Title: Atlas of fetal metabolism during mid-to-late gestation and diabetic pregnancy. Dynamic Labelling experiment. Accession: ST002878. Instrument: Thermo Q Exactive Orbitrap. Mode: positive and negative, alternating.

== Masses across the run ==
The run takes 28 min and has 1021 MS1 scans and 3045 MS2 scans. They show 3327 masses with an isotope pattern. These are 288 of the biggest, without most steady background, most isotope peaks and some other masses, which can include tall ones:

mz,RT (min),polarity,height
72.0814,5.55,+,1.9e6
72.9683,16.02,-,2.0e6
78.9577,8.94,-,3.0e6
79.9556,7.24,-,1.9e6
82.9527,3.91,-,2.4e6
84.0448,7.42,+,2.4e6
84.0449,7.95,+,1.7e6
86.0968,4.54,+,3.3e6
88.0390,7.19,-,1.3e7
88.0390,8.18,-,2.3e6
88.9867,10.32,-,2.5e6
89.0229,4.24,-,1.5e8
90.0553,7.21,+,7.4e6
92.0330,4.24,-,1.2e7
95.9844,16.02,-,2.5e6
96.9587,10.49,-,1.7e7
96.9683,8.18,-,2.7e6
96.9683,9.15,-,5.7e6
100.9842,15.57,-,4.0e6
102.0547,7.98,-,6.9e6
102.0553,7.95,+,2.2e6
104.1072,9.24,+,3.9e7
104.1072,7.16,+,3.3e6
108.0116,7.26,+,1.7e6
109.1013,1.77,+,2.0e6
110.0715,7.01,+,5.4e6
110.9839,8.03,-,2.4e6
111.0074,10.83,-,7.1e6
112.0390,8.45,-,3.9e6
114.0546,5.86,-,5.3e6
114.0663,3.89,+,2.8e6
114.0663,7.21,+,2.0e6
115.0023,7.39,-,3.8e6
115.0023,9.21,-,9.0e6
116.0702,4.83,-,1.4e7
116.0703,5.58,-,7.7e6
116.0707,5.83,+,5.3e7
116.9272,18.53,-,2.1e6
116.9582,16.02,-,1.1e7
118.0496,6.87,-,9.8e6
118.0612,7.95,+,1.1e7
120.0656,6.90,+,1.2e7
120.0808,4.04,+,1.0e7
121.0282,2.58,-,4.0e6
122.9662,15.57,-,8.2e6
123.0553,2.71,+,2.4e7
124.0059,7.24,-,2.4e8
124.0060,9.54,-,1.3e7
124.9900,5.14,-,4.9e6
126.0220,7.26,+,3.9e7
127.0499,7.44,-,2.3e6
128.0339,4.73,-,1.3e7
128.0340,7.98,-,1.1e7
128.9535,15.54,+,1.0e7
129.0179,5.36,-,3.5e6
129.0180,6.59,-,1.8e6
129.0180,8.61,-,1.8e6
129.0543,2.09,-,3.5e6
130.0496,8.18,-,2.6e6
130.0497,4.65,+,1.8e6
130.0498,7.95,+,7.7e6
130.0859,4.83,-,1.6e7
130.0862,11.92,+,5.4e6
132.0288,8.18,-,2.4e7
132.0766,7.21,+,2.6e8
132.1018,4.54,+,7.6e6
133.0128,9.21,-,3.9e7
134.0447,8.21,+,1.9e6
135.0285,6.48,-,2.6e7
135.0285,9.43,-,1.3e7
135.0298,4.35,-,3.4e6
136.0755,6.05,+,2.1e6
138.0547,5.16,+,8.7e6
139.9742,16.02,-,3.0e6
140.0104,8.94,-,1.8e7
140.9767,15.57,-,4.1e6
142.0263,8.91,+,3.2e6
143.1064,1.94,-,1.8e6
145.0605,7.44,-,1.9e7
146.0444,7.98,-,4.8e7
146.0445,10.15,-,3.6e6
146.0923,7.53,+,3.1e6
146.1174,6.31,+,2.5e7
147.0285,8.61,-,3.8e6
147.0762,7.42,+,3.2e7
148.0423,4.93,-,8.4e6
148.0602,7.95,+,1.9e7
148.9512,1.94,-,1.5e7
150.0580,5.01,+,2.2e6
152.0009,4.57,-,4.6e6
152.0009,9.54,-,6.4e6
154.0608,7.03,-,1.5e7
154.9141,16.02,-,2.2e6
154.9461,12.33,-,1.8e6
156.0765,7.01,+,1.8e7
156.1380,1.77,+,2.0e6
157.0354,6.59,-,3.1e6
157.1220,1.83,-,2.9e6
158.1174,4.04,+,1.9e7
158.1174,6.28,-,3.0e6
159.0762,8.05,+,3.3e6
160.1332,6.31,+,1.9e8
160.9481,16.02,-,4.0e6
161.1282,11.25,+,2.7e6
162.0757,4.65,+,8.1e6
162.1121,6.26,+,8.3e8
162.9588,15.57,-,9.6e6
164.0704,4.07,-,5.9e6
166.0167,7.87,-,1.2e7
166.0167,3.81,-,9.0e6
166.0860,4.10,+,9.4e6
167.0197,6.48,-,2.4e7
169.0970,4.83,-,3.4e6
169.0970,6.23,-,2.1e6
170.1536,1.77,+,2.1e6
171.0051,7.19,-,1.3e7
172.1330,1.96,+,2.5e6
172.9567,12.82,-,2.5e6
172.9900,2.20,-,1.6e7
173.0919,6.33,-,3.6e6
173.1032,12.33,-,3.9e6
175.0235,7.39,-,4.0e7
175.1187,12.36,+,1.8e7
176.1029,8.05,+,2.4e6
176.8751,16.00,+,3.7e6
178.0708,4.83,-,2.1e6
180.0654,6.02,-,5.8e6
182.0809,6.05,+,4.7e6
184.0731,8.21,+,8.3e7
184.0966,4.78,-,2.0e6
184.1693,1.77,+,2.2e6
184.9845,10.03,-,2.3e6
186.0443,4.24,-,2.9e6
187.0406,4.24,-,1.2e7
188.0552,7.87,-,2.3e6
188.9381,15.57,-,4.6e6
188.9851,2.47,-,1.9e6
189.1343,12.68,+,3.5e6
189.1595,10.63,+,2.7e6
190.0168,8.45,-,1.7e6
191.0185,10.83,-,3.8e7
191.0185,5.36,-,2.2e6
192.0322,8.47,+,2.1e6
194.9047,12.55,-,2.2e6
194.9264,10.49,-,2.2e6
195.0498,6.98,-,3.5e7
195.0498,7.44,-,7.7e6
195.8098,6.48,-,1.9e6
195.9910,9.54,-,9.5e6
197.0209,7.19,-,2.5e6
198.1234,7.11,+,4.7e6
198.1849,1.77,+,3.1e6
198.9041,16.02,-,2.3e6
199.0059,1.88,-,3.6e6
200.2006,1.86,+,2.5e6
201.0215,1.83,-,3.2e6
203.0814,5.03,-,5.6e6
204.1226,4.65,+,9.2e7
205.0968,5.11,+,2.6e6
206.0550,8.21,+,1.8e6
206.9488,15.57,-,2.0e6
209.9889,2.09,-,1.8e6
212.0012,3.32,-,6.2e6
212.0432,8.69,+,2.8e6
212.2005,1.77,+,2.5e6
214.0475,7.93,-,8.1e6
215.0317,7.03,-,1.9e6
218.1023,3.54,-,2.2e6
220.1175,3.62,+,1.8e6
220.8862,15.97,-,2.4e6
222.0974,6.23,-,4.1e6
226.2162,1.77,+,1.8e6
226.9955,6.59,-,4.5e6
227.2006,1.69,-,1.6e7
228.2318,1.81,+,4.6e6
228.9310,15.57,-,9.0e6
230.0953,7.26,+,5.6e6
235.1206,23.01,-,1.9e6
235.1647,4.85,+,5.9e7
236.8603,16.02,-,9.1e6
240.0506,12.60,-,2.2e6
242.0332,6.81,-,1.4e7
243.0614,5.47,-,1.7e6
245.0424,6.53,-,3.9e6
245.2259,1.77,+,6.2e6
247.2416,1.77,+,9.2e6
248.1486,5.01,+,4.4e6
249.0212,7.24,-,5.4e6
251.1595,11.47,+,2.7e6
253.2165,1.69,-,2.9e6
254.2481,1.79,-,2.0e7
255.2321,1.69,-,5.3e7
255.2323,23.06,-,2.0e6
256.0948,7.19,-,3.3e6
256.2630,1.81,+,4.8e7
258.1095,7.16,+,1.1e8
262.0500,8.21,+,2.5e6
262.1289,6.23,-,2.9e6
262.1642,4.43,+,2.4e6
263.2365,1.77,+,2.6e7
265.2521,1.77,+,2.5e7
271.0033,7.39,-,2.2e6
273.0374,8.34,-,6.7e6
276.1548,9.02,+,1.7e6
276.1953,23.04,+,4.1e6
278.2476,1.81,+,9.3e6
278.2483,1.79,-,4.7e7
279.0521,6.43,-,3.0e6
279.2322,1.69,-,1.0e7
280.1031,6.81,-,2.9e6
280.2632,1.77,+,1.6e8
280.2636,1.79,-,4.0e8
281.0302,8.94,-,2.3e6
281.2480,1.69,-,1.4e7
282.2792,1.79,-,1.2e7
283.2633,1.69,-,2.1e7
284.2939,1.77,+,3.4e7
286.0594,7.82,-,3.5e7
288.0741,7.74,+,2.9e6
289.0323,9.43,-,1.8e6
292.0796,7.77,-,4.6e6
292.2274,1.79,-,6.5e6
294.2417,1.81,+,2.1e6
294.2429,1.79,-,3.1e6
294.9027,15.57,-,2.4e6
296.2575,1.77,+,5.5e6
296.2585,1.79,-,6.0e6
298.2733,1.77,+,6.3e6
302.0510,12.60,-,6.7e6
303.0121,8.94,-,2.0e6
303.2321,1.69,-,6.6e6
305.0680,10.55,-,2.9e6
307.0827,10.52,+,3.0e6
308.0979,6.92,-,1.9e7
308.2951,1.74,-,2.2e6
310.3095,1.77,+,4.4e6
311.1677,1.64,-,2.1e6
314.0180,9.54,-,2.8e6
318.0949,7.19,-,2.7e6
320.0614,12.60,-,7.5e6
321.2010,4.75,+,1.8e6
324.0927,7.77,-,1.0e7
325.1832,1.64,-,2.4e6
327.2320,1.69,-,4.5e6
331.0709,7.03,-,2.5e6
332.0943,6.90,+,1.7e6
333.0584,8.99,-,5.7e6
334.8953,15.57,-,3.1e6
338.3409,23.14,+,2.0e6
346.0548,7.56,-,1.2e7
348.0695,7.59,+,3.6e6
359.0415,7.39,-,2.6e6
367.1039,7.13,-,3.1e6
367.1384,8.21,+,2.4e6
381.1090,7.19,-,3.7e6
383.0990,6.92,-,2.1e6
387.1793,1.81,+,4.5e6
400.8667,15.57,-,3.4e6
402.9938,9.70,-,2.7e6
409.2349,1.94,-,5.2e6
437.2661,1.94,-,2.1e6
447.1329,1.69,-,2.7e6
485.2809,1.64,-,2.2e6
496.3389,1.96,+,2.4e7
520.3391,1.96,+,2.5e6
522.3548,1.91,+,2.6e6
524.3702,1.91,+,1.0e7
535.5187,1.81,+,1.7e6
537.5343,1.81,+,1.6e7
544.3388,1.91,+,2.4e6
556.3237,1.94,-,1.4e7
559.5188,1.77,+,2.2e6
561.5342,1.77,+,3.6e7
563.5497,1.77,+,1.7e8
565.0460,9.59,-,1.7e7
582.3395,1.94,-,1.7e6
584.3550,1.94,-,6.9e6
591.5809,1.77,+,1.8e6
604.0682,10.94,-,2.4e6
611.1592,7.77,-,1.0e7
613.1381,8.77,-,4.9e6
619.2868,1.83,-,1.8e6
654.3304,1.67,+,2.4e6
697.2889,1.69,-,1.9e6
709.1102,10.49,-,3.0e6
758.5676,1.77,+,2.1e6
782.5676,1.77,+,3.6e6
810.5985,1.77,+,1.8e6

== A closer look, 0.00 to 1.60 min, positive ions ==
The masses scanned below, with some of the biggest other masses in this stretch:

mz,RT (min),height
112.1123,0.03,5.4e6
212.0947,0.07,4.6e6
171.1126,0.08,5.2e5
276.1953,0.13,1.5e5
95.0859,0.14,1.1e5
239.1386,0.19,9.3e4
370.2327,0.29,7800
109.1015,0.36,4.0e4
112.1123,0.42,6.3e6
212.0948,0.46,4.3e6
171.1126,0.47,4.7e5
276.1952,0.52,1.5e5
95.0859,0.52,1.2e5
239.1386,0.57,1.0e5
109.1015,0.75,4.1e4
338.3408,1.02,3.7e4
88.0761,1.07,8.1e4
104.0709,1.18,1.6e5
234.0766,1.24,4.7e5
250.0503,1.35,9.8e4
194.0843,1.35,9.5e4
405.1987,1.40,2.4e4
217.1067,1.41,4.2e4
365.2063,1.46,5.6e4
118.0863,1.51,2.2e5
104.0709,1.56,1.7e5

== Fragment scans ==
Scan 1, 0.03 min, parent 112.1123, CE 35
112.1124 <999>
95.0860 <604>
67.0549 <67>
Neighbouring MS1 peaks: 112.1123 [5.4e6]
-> Composition C7H14N+; not identified further. (p = 1.00).
Peak formulas, by exact mass:
  112.1124 precursor
  95.0860 C7H11+
  67.0549 C5H7+

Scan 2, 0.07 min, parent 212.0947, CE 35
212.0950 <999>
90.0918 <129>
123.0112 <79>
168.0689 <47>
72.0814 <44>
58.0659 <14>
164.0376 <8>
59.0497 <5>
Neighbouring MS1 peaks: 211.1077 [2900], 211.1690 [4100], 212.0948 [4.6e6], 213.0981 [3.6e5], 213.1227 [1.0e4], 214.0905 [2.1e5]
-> Composition C7H18NO4S+; not identified further. (p = 1.00). Likely class: Organic sulfonic acids and derivatives.
Peak formulas, by exact mass:
  212.0950 precursor
  168.0689 C5H14NO3S+
  164.0376 C5H10NO3S+
  123.0112 C3H7O3S+
  90.0918 C4H12NO+
  72.0814 C4H10N+
  59.0497 C3H7O+
  58.0659 C3H8N+

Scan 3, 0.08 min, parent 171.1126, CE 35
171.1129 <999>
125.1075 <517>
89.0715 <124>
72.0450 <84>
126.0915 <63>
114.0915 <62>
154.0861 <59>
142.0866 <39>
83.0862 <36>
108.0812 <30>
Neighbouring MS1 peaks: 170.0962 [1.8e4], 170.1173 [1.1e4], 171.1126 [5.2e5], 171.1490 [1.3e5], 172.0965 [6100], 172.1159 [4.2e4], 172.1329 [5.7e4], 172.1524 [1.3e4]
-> Composition C8H15N2O2+; not identified further. (p = 0.99).
Peak formulas, by exact mass:
  171.1129 precursor
  154.0861 C8H12NO2+
  142.0866 C7H12NO2+
  126.0915 C7H12NO+
  125.1075 C7H13N2+
  114.0915 C6H12NO+
  108.0812 C7H10N+
  89.0715 C3H9N2O+
  83.0862 C6H11+
  72.0450 C3H6NO+

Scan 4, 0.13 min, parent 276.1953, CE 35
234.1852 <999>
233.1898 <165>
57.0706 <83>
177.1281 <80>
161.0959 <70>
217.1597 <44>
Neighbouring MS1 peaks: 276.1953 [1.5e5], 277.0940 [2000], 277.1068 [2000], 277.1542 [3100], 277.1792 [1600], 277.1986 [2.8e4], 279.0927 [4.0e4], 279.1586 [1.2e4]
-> Composition C17H26NO2+; not identified further. (p = 0.93).
Peak formulas, by exact mass:
  234.1852 C15H24NO+
  233.1898 C16H25O+
  217.1597 C15H21O+
  177.1281 C12H17O+
  161.0959 C11H13O+
  57.0706 C4H9+
Chance of each structure for C17H25NO2 [M+H]+:
  0.10 CC(C)(C)c1cc(C2CC(=O)N2)cc(C(C)(C)C)c1O (in silico)
  0.03 3-(3,5-ditert-butyl-2-hydroxyphenyl)prop-2-enamide, CC(C)(C)c1cc(C=CC(N)=O)c(O)c(C(C)(C)C)c1
  0.87 not listed

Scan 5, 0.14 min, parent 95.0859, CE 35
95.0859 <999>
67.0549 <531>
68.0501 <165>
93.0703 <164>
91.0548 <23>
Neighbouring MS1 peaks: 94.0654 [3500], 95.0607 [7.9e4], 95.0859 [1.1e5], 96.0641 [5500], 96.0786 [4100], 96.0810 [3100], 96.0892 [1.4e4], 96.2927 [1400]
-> Composition C7H11+; not identified further. (p = 0.99).
Peak formulas, by exact mass:
  95.0859 precursor
  67.0549 C5H7+

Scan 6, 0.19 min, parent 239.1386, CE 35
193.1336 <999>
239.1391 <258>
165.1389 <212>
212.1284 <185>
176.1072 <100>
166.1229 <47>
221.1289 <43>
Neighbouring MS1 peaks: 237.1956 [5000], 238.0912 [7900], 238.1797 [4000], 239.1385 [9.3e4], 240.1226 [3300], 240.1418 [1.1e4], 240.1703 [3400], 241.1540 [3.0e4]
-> Composition C12H19N2O3+; not identified further. (p = 0.98). Likely class: Carboxylic acids and derivatives.
Peak formulas, by exact mass:
  239.1391 precursor
  221.1289 C12H17N2O2+
  212.1284 C11H18NO3+
  193.1336 C11H17N2O+
  176.1072 C11H14NO+
  166.1229 C10H16NO+
  165.1389 C10H17N2+
Chance of each structure for C12H18N2O3 [M+H]+:
  0.04 O=C(O)C1C2CNCC(C2)C2CCCC(=O)N21
  0.04 2-amino-6-(2-formyl-5-methylpyrrol-1-yl)hexanoic acid, Cc1ccc(C=O)n1CCCCC(N)C(=O)O (in silico)
  0.03 O=C(O)C1CC2(CN1)CC1(CCCC1)NC2=O
  0.89 not listed

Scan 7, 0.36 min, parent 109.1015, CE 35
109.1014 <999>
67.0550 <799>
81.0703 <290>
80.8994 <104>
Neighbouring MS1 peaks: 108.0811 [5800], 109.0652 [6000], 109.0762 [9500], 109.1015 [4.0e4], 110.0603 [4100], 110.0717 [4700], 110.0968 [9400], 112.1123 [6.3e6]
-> Composition C8H13+; not identified further. (p = 1.00).
Peak formulas, by exact mass:
  109.1014 precursor
  81.0703 C6H9+
  67.0550 C5H7+

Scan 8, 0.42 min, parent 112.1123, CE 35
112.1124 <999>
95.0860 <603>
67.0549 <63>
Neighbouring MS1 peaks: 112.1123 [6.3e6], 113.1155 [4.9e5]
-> Composition C7H14N+; not identified further. (p = 1.00).
Peak formulas, by exact mass:
  112.1124 precursor
  95.0860 C7H11+
  67.0549 C5H7+

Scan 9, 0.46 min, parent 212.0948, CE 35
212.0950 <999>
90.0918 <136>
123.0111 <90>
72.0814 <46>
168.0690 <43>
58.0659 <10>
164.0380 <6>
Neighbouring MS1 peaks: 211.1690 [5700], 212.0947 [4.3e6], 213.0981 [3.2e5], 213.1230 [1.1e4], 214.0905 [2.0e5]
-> Composition C7H18NO4S+; not identified further. (p = 1.00). Likely class: Organic sulfonic acids and derivatives.
Peak formulas, by exact mass:
  212.0950 precursor
  168.0690 C5H14NO3S+
  164.0380 C5H10NO3S+
  123.0111 C3H7O3S+
  90.0918 C4H12NO+
  72.0814 C4H10N+
  58.0659 C3H8N+

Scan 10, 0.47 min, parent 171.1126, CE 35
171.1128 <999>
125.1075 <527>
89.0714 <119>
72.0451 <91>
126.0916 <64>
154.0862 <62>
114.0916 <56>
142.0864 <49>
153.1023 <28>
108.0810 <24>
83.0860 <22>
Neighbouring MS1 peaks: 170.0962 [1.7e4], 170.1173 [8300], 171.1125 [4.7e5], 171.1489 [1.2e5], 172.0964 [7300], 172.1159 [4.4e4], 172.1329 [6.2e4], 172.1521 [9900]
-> Composition C8H15N2O2+; not identified further. (p = 0.99).
Peak formulas, by exact mass:
  171.1128 precursor
  154.0862 C8H12NO2+
  153.1023 C8H13N2O+
  142.0864 C7H12NO2+
  126.0916 C7H12NO+
  125.1075 C7H13N2+
  114.0916 C6H12NO+
  108.0810 C7H10N+
  89.0714 C3H9N2O+
  83.0860 C6H11+
  72.0451 C3H6NO+

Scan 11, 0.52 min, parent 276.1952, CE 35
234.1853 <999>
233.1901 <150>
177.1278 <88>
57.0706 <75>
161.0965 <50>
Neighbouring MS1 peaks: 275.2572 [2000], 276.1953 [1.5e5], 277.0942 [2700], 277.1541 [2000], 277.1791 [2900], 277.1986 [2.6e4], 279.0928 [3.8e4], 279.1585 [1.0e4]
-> Composition C17H26NO2+; not identified further. (p = 0.99).
Peak formulas, by exact mass:
  234.1853 C15H24NO+
  233.1901 C16H25O+
  177.1278 C12H17O+
  161.0965 C11H13O+
  57.0706 C4H9+

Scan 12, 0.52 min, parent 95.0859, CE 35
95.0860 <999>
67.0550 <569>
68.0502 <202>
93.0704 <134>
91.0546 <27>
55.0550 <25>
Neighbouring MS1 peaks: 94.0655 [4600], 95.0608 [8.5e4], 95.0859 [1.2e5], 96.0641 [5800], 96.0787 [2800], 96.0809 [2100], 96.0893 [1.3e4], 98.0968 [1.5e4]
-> Composition C7H11+; not identified further. (p = 0.99).
Peak formulas, by exact mass:
  95.0860 precursor
  67.0550 C5H7+
  55.0550 C4H7+

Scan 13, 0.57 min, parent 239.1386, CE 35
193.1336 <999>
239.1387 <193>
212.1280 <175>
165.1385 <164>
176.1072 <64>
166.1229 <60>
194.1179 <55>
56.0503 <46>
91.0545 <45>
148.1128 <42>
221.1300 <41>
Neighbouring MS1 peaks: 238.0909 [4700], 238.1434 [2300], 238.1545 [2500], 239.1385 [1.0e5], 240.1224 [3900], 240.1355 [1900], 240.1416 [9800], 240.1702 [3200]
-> Composition C12H19N2O3+; not identified further. (p = 0.98). Likely class: Carboxylic acids and derivatives.
Peak formulas, by exact mass:
  239.1387 precursor
  212.1280 C11H18NO3+
  194.1179 C11H16NO2+
  193.1336 C11H17N2O+
  176.1072 C11H14NO+
  166.1229 C10H16NO+
  165.1385 C10H17N2+
  148.1128 C10H14N+
  91.0545 C7H7+
  56.0503 C3H6N+
Chance of each structure for C12H18N2O3 [M+H]+:
  0.04 O=C(O)C1C2CNCC(C2)C2CCCC(=O)N21
  0.04 2-amino-6-(2-formyl-5-methylpyrrol-1-yl)hexanoic acid, Cc1ccc(C=O)n1CCCCC(N)C(=O)O (in silico)
  0.03 O=C(O)C1CC2(CN1)CC1(CCCC1)NC2=O
  0.89 not listed

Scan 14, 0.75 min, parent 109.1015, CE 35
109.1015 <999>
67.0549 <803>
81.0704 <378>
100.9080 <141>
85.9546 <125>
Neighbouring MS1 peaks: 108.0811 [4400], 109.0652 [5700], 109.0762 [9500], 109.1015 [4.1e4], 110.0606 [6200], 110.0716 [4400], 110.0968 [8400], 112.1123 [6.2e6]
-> Composition C8H13+; not identified further. (p = 0.96).
Peak formulas, by exact mass:
  109.1015 precursor
  81.0704 C6H9+
  67.0549 C5H7+

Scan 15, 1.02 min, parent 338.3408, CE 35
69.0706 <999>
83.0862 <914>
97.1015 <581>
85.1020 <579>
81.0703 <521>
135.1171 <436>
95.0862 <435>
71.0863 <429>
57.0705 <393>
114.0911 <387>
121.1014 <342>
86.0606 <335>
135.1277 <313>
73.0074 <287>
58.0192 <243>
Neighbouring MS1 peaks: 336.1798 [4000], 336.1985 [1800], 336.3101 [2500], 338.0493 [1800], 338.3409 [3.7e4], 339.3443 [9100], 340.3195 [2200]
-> Tentative: FA 22:1 amide (C22H43NO, [M+H]+). (fatty acid amide).
Peak formulas, by exact mass:
  135.1171 C10H15+
  121.1014 C9H13+
  114.0911 C6H12NO+
  97.1015 C7H13+
  95.0862 C7H11+
  86.0606 C4H8NO+
  85.1020 C6H13+
  83.0862 C6H11+
  81.0703 C6H9+
  71.0863 C5H11+
  69.0706 C5H9+
  57.0705 C4H9+

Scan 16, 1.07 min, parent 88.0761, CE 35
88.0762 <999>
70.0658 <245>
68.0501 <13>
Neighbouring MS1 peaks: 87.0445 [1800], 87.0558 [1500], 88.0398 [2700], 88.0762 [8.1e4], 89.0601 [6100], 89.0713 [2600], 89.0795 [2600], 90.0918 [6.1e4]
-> Ion C4H10NO+, likely [M+H]+ of C4H9NO; structure open. (p = 0.97).
Peak formulas, by exact mass:
  88.0762 precursor
  70.0658 C4H8N+
Chance of each structure:
  0.09 2-(1-Aziridinyl)ethanol, OCCN1CC1 as [M+H]+
  0.06 Morpholine, C1COCCN1 as [M+H]+
  0.05 Diethanolamine, OCCNCCO as [M+H-H2O]+
  0.04 pyrrolidin-3-ol, OC1CCNC1 as [M+H]+
  0.76 not listed

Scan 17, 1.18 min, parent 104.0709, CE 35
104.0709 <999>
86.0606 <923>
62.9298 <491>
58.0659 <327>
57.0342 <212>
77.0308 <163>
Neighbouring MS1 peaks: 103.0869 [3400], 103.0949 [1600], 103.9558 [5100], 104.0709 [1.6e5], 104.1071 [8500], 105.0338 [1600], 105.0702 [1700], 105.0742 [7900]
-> Ion C4H10NO2+, likely [M+H]+ of C4H9NO2; structure open. (p = 0.77).
Peak formulas, by exact mass:
  104.0709 precursor
  86.0606 C4H8NO+
  58.0659 C3H8N+
  57.0342 C3H5O+
Chance of each structure for C4H9NO2 [M+H]+:
  0.38 3-aminoisobutanoic acid, CC(CN)C(=O)O
  0.05 4-amino-3-hydroxybutan-2-one, CC(=O)C(O)CN
  0.04 3-amino-1-hydroxybutan-2-one, CC(N)C(=O)CO
  0.53 not listed

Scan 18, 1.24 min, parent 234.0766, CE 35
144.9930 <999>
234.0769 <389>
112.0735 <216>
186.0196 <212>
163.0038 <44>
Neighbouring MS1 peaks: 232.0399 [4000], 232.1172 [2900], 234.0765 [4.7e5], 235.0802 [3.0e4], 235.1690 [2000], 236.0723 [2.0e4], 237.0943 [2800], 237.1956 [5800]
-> Tentatively C[N+](C)(CCO)CCCS(=O)(=O)[O-] (C7H17NO4S, [M+Na]+). (p = 0.53).
Peak formulas, by exact mass:
  234.0769 precursor
  163.0038 C3H8NaO4S+
  144.9930 C3H6NaO3S+
  112.0735 C4H11NNaO+
Chance of each structure for C7H17NO4S [M+Na]+:
  0.53 C[N+](C)(CCO)CCCS(=O)(=O)[O-]
  0.47 not listed

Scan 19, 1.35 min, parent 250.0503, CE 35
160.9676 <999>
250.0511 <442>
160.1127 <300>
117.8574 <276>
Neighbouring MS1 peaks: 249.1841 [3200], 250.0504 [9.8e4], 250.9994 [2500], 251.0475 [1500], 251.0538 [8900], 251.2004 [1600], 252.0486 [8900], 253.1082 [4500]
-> Composition C7H17KNO4S+; not identified further. Another ion of the same compound would help confirm this. (p = 0.97).
Peak formulas, by exact mass:
  250.0511 precursor
  160.9676 C3H6KO3S+

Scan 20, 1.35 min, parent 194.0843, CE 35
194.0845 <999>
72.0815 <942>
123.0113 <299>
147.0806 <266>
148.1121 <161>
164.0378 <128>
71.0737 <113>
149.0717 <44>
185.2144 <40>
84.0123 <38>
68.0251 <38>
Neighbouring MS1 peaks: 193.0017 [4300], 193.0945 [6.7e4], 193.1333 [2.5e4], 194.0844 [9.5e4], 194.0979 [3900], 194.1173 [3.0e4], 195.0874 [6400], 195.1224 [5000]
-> Best ion formula, uncertain: C7H16NO3S+. (p = 0.77).
Peak formulas, by exact mass:
  194.0845 precursor
  164.0378 C5H10NO3S+
  123.0113 C3H7O3S+
  72.0815 C4H10N+

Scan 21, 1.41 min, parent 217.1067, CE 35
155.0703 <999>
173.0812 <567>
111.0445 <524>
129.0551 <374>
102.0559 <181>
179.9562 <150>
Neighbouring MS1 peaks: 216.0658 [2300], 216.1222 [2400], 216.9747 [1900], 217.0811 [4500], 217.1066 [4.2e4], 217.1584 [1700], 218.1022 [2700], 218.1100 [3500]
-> Tentatively Lactone G (AA-DEG), O=C1CCCCC(=O)OCCOCCO1 (C10H16O5, [M+H]+). This scan alone may not settle the call. (p = 0.58).
Peak formulas, by exact mass:
  173.0812 C8H13O4+
  155.0703 C8H11O3+
  129.0551 C6H9O3+
  111.0445 C6H7O2+
Chance of each structure for C10H16O5 [M+H]+:
  0.58 Lactone G (AA-DEG), O=C1CCCCC(=O)OCCOCCO1
  0.42 not listed

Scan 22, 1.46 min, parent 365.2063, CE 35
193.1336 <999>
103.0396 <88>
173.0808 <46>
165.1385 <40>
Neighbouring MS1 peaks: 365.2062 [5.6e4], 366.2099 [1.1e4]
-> Formula candidates: C19H29N2O5+ 0.79. Top candidate: [M+H]+ of C19H28N2O5. If C19H29N2O5+: peaks explained: 193.1336 C11H17N2O+, 173.0808 C8H13O4+, 165.1385 C10H17N2+, 103.0396 C4H7O3+.

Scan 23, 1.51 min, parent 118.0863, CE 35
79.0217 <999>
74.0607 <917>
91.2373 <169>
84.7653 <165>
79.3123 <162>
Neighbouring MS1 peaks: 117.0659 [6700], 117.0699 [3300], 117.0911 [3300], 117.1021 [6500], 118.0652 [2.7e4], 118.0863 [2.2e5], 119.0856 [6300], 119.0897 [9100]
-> Composition C5H12NO2+; not identified further. This scan alone may not settle the call. Some main peaks are unassigned, so the spectrum may be mixed.

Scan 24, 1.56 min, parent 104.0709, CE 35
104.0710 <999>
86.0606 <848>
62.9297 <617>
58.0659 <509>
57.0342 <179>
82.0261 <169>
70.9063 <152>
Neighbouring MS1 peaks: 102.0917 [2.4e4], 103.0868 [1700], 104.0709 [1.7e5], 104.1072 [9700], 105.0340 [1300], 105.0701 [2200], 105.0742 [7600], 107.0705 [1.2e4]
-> Tentatively 3-aminoisobutanoic acid, CC(CN)C(=O)O or a related isomer (C4H9NO2, [M+H]+). (p = 0.66).
Peak formulas, by exact mass:
  104.0710 precursor
  86.0606 C4H8NO+
  58.0659 C3H8N+
  57.0342 C3H5O+
Chance of each structure for C4H9NO2 [M+H]+:
  0.38 3-aminoisobutanoic acid, CC(CN)C(=O)O
  0.62 not listed

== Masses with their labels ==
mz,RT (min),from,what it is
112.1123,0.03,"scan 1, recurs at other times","C7H14N+ (perhaps background, or a peak's tail)"
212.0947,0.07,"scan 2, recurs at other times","C7H18NO4S+ (perhaps background, or a peak's tail)"
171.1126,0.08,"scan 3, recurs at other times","C8H15N2O2+ (perhaps background, or a peak's tail)"
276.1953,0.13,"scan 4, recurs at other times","C17H26NO2+ (perhaps background, or a peak's tail)"
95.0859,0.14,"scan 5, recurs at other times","C7H11+ (perhaps background, or a peak's tail)"
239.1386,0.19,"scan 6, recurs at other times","C12H19N2O3+ (perhaps background, or a peak's tail)"
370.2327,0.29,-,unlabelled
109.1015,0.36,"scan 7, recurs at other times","C8H13+ (perhaps background, or a peak's tail)"
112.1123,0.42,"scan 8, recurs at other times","C7H14N+ (perhaps background, or a peak's tail)"
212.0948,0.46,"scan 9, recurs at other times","C7H18NO4S+ (perhaps background, or a peak's tail)"
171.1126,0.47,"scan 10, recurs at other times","C8H15N2O2+ (perhaps background, or a peak's tail)"
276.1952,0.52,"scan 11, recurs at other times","C17H26NO2+ (perhaps background, or a peak's tail)"
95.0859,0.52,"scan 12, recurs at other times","C7H11+ (perhaps background, or a peak's tail)"
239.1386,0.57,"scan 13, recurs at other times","C12H19N2O3+ (perhaps background, or a peak's tail)"
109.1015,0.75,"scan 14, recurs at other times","C8H13+ (perhaps background, or a peak's tail)"
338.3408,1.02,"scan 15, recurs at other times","tentatively FA 22:1 amide or an isomer, C22H43NO [M+H]+, usually a lab contaminant (perhaps background, or a peak's tail)"
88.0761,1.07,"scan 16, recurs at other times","probably C4H9NO [M+H]+ (perhaps background, or a peak's tail)"
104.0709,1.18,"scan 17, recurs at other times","probably C4H9NO2 [M+H]+ (perhaps background, or a peak's tail)"
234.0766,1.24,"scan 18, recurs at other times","tentatively C[N+](C)(CCO)CCCS(=O)(=O)[O-], C7H17NO4S [M+Na]+, usually a lab contaminant (perhaps background, or a peak's tail)"
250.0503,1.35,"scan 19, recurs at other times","probably C7H17KNO4S+ (perhaps background, or a peak's tail)"
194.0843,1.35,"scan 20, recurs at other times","tentatively C7H16NO3S+ (perhaps background, or a peak's tail)"
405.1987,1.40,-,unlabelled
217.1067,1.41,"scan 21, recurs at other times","tentatively Lactone G (AA-DEG), C10H16O5 [M+H]+, usually a lab contaminant (perhaps background, or a peak's tail)"
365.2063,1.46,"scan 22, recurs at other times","unlabelled (perhaps background, or a peak's tail)"
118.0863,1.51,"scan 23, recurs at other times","probably C5H12NO2+ (the spectrum may be mixed) (perhaps background, or a peak's tail)"
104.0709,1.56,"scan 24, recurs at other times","tentatively 3-aminoisobutanoic acid or an isomer, C4H9NO2 [M+H]+ (perhaps background, or a peak's tail)"